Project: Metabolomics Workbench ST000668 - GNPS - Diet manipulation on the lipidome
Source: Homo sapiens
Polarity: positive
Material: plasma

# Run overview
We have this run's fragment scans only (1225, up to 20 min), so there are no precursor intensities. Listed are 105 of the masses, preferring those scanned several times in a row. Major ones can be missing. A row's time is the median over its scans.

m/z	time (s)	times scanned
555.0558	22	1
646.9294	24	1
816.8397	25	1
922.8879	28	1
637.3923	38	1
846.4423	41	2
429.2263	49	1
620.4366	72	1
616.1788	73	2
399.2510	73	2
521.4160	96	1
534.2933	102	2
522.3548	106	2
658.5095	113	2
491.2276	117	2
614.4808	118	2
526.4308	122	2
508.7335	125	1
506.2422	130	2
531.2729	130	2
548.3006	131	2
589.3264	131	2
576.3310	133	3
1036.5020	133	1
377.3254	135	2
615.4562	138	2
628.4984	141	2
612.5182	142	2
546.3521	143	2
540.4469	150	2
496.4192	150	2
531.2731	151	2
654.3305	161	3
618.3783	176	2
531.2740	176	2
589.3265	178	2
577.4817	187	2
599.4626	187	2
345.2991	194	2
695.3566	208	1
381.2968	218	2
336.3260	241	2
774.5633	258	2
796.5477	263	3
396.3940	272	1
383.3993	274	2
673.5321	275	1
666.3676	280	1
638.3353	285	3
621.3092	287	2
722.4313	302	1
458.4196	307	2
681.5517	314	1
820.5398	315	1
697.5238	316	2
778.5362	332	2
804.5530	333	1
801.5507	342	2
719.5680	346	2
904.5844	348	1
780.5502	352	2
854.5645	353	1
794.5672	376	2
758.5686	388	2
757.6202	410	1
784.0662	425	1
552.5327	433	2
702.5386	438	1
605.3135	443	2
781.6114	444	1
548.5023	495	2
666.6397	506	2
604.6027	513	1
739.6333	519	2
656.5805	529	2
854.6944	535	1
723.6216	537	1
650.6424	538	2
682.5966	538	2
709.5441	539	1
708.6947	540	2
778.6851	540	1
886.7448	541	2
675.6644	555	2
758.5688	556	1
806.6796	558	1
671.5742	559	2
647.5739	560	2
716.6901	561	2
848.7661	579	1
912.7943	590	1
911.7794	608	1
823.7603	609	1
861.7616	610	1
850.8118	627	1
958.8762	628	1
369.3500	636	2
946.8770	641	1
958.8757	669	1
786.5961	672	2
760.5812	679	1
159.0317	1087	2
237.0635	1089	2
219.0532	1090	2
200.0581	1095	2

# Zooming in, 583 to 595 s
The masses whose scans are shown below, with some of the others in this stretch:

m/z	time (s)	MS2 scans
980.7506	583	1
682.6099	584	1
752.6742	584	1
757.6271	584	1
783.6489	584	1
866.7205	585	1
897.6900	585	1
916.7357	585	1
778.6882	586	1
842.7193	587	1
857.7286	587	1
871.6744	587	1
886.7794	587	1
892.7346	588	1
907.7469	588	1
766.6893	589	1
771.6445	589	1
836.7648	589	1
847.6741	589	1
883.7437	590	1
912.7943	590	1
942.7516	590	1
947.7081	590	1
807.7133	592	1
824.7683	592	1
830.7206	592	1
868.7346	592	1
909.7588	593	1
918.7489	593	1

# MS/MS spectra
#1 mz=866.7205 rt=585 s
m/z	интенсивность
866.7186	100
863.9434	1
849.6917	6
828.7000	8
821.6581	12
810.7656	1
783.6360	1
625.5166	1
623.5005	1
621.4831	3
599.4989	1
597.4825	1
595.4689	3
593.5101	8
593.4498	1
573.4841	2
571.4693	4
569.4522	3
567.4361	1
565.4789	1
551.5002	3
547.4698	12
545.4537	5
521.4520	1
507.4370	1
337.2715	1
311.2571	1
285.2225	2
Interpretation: triacylglycerol; TG 52:7; C55H92O6; [M+NH4]+.
Annotated peaks: 866.7186 C55H96NO6+ precursor; 849.6917 C55H93O6+; 625.5166 C41H69O4+; 623.5005 C41H67O4+; 621.4831 C41H65O4+; 599.4989 C39H67O4+; 595.4689 C39H63O4+; 593.5101 C37H69O5+; 573.4841 C37H65O4+; 571.4693 C37H63O4+; 569.4522 C37H61O4+; 565.4789 C35H65O5+; 551.5002 C35H67O4+; 547.4698 C35H63O4+; 545.4537 C35H61O4+; 507.4370 C32H59O4+; 337.2715 C21H37O3+; 311.2571 C19H35O3+; 285.2225 C20H29O+

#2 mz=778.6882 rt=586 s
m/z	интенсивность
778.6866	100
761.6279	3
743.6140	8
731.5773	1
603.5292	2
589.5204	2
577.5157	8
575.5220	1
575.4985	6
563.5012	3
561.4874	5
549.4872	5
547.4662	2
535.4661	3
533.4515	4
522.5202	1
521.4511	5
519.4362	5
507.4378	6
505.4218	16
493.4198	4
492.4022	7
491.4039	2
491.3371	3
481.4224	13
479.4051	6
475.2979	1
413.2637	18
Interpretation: Ion formula C48H92NO6+; adduct and structure open. This scan alone may not settle the call.

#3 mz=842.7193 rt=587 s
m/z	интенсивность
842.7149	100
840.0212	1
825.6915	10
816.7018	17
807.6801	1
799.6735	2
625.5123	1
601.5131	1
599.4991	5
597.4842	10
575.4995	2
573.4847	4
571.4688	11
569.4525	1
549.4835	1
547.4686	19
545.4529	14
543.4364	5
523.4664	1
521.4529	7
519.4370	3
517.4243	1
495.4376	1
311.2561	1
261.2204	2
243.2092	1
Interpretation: Formula only (level 4): ion C53H96NO6+; adduct uncertain.
Annotated peaks: 842.7149 C53H96NO6+ precursor; 825.6915 C53H93O6+; 816.7018 C51H94NO6+; 807.6801 C53H91O5+; 599.4991 C39H67O4+; 597.4842 C39H65O4+; 575.4995 C37H67O4+; 573.4847 C37H65O4+; 571.4688 C37H63O4+; 569.4525 C37H61O4+; 549.4835 C35H65O4+; 547.4686 C35H63O4+; 545.4529 C35H61O4+; 521.4529 C33H61O4+; 519.4370 C33H59O4+; 261.2204 C18H29O+

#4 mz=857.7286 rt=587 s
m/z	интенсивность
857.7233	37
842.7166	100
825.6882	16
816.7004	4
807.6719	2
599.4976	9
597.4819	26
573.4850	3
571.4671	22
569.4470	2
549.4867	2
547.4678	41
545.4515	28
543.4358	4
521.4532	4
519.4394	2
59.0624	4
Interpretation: Tentative composition C53H97N2O6+. This ion alone may not settle the call. (p = 0.69).
Annotated peaks: 857.7233 C53H97N2O6+ precursor; 825.6882 C52H91NO6+•; 599.4976 C34H67N2O6+; 597.4819 C34H65N2O6+; 571.4671 C32H63N2O6+; 545.4515 C30H61N2O6+; 543.4358 C30H59N2O6+

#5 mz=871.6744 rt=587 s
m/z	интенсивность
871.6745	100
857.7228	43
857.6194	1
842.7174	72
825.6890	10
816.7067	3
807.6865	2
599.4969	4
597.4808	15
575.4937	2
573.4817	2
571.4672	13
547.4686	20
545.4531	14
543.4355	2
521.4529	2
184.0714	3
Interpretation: Comes out with scan 1, and together they fit one molecule, C55H92O6, as [M+NH4]+ there and [M+Na]+ here. That would make the ion C55H92NaO6+.

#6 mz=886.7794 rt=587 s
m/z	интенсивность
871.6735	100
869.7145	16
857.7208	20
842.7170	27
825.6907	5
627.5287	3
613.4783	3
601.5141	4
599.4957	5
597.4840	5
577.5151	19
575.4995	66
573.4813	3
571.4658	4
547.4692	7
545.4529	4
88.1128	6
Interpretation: Ion formula C56H104NO6+; adduct and structure open.

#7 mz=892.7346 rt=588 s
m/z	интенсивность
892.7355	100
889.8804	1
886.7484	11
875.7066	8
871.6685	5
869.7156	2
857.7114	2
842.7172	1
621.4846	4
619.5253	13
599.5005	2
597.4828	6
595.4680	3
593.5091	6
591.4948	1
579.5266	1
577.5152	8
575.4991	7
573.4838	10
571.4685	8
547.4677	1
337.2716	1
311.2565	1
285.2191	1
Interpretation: triacylglycerol; TG 54:8; C57H94O6; [M+NH4]+. Only the total of carbons and double bonds is known.
Annotated peaks: 892.7355 C57H98NO6+ precursor; 875.7066 C57H95O6+; 842.7172 C53H96NO6+; 621.4846 C41H65O4+; 619.5253 C39H71O5+; 599.5005 C39H67O4+; 595.4680 C39H63O4+; 591.4948 C37H67O5+; 577.5152 C37H69O4+; 575.4991 C37H67O4+; 573.4838 C37H65O4+; 571.4685 C37H63O4+; 337.2716 C21H37O3+; 311.2565 C19H35O3+; 285.2191 C20H29O+

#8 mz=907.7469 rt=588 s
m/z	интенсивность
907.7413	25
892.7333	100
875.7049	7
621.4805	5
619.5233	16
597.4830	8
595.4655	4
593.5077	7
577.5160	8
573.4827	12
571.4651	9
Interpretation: Ion formula C57H99N2O6+; adduct and structure open. This ion alone may not settle the call.

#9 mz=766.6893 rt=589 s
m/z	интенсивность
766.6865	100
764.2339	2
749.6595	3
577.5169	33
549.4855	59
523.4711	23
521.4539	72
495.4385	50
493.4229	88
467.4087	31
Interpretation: [M+NH4]+ of TG 44:1, C47H88O6 (rule-based lipid annotation).
Annotated peaks: 766.6865 C47H92NO6+ precursor; 577.5169 C37H69O4+; 549.4855 C35H65O4+; 523.4711 C33H63O4+; 521.4539 C33H61O4+; 495.4385 C31H59O4+; 493.4229 C31H57O4+; 467.4087 C29H55O4+

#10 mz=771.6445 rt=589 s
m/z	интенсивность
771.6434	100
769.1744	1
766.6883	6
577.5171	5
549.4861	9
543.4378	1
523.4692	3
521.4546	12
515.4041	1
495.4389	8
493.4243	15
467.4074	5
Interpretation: Comes out with scan 9, and together they fit one molecule, C47H88O6, as [M+NH4]+ there and [M+Na]+ here. The ion is then C47H88NaO6+.
Annotated peaks: 771.6434 C47H88NaO6+ precursor; 515.4041 C31H56NaO4+

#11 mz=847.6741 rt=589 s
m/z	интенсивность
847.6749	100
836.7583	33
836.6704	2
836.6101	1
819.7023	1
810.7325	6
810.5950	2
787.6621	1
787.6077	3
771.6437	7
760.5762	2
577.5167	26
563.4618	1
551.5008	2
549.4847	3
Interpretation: Tentative composition C53H92NaO6+. This scan alone may not settle the call.

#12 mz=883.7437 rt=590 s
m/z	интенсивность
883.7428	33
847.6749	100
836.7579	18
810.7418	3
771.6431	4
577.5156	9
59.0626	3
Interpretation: Tentative composition C55H99N2O6+. This ion alone may not settle the call. Some main peaks are unassigned, so the spectrum may be mixed.

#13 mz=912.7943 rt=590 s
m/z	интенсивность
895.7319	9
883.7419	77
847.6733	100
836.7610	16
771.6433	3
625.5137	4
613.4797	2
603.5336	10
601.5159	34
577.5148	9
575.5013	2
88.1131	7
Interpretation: Level 3: TG 55:5 | C58H102O6 | [M+NH4]+.
Annotated peaks: 836.7610 C56H100O4+•; 603.5336 C39H71O4+; 601.5159 C39H69O4+; 577.5148 C37H69O4+; 88.1131 C5H14N+

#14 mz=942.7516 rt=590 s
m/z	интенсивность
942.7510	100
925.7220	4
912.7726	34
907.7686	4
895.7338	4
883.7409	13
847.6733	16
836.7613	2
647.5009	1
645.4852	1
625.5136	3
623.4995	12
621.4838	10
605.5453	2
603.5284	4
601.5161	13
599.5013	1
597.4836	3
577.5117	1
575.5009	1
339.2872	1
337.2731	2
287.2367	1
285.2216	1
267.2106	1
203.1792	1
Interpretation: Ion formula C61H100NO6+; adduct and structure open. (p = 0.92). Likely class: Glycerolipids.
Annotated peaks: 942.7510 C61H100NO6+ precursor; 925.7220 C61H97O6+; 883.7409 C59H97NO4+•; 847.6733 C54H89NO6+•; 836.7613 C59H98NO+; 623.4995 C41H67O4+; 621.4838 C41H65O4+; 601.5161 C39H69O4+; 597.4836 C39H65O4+; 337.2731 C21H37O3+

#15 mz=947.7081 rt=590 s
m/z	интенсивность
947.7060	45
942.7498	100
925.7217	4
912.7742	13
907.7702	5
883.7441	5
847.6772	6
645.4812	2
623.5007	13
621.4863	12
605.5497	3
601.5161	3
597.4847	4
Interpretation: Tentative composition C61H96NaO6+. Some main peaks are unassigned, so the spectrum may be mixed.

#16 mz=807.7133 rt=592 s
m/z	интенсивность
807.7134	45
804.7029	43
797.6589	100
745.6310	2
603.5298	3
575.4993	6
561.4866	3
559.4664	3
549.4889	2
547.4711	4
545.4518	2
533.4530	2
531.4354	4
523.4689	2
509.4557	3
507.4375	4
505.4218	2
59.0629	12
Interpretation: Tentative composition C49H95N2O6+. This ion alone may not settle the call. Some main peaks are unassigned, so the spectrum may be mixed.

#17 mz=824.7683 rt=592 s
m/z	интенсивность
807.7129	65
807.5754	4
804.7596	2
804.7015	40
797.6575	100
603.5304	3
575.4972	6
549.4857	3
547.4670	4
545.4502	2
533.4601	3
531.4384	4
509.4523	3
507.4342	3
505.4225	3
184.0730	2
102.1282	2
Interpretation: Tentative composition C51H102NO6+. Some main peaks are unassigned, so the spectrum may be mixed.

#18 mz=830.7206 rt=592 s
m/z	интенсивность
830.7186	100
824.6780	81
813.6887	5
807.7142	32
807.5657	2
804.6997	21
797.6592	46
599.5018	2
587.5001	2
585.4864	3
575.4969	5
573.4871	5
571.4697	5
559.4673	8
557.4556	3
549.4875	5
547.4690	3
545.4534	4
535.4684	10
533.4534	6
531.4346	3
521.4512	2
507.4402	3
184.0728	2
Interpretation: Ion formula C52H96NO6+; adduct and structure open. This scan alone may not settle the call. Some main peaks are unassigned, so the spectrum may be mixed.

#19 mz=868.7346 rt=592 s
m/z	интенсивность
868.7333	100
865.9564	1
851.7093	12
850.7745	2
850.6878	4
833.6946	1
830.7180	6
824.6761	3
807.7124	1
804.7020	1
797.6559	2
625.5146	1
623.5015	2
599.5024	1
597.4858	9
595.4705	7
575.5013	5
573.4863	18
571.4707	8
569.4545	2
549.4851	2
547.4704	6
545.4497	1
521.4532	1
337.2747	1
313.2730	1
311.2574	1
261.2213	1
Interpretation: Ion formula C55H98NO6+; adduct and structure open. (p = 1.00). Likely class: Glycerolipids.
Annotated peaks: 868.7333 C55H98NO6+ precursor; 851.7093 C55H95O6+; 830.7180 C52H96NO6+; 824.6761 C52H90NO6+; 804.7020 C50H94NO6+; 797.6559 C50H87NO6+•; 625.5146 C41H69O4+; 623.5015 C41H67O4+; 599.5024 C39H67O4+; 597.4858 C39H65O4+; 595.4705 C39H63O4+; 575.5013 C37H67O4+; 573.4863 C37H65O4+; 571.4707 C37H63O4+; 569.4545 C37H61O4+; 549.4851 C35H65O4+; 547.4704 C35H63O4+; 521.4532 C33H61O4+; 337.2747 C21H37O3+; 311.2574 C19H35O3+; 261.2213 C18H29O+

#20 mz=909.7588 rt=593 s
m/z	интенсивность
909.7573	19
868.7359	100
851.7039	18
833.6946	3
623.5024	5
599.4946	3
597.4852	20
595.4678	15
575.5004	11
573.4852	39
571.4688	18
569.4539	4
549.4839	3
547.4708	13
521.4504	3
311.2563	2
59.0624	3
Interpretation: Tentative composition C57H101N2O6+. This ion alone may not settle the call. (p = 0.86).
Annotated peaks: 909.7573 C57H101N2O6+ precursor; 868.7359 C55H98NO6+; 851.7039 C54H93NO6+•

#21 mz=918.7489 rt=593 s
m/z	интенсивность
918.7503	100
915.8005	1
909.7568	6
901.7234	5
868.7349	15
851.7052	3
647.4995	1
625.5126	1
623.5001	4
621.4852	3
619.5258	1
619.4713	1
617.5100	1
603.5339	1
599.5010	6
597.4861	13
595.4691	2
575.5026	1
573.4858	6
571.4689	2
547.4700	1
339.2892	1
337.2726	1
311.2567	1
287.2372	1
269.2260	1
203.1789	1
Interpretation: Ion formula C59H100NO6+; adduct and structure open. (p = 0.98).
Annotated peaks: 918.7503 C59H100NO6+ precursor; 901.7234 C59H97O6+; 868.7349 C55H98NO6+; 647.4995 C43H67O4+; 623.5001 C41H67O4+; 621.4852 C41H65O4+; 619.5258 C39H71O5+; 619.4713 C41H63O4+; 617.5100 C39H69O5+; 603.5339 C39H71O4+; 599.5010 C39H67O4+; 597.4861 C39H65O4+; 595.4691 C39H63O4+; 575.5026 C37H67O4+; 573.4858 C37H65O4+; 571.4689 C37H63O4+; 547.4700 C35H63O4+; 337.2726 C21H37O3+; 311.2567 C19H35O3+; 287.2372 C20H31O+; 269.2260 C20H29+

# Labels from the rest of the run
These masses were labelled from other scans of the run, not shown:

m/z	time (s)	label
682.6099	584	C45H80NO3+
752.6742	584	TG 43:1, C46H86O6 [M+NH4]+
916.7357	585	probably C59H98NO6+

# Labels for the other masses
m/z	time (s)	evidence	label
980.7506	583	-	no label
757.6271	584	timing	probably [M+Na]+ of the molecule that gives 752.6742 (TG 43:1)
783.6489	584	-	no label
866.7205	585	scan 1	TG 52:7, C55H92O6 [M+NH4]+
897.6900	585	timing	probably [M+Na]+ of the molecule that gives 892.7346 (TG 54:8)
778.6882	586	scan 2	probably C48H92NO6+
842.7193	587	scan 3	C53H96NO6+
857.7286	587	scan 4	tentatively C53H97N2O6+
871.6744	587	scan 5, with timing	probably [M+Na]+ of the molecule that gives 866.7205 (TG 52:7)
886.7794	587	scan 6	probably C56H104NO6+
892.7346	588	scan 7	TG 54:8, C57H94O6 [M+NH4]+
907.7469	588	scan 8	probably C57H99N2O6+
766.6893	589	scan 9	TG 44:1, C47H88O6 [M+NH4]+
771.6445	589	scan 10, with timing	probably [M+Na]+ of the molecule that gives 766.6893 (TG 44:1)
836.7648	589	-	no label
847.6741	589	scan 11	tentatively C53H92NaO6+
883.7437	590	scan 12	tentatively C55H99N2O6+ (the spectrum may be mixed)
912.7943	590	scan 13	TG 55:5, C58H102O6 [M+NH4]+
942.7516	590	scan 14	C61H100NO6+
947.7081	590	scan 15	tentatively C61H96NaO6+ (the spectrum may be mixed)
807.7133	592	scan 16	tentatively C49H95N2O6+ (the spectrum may be mixed)
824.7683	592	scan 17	tentatively C51H102NO6+ (the spectrum may be mixed)
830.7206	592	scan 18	probably C52H96NO6+ (the spectrum may be mixed)
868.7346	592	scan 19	C55H98NO6+
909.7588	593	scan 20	tentatively C57H101N2O6+
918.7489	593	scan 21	C59H100NO6+

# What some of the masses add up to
- At 584 s, 2 masses probably come from one molecule, TG 43:1 (C46H86O6): 752.6742 [M+NH4]+ and 757.6271 [M+Na]+.
- At 585 s, 2 masses probably come from one molecule, TG 52:7 (C55H92O6): 866.7205 [M+NH4]+ and 871.6744 [M+Na]+.
- At 588 s, 2 masses probably come from one molecule, TG 54:8 (C57H94O6): 892.7346 [M+NH4]+ and 897.6900 [M+Na]+.
- At 589 s, 2 masses probably come from one molecule, TG 44:1 (C47H88O6): 766.6893 [M+NH4]+ and 771.6445 [M+Na]+.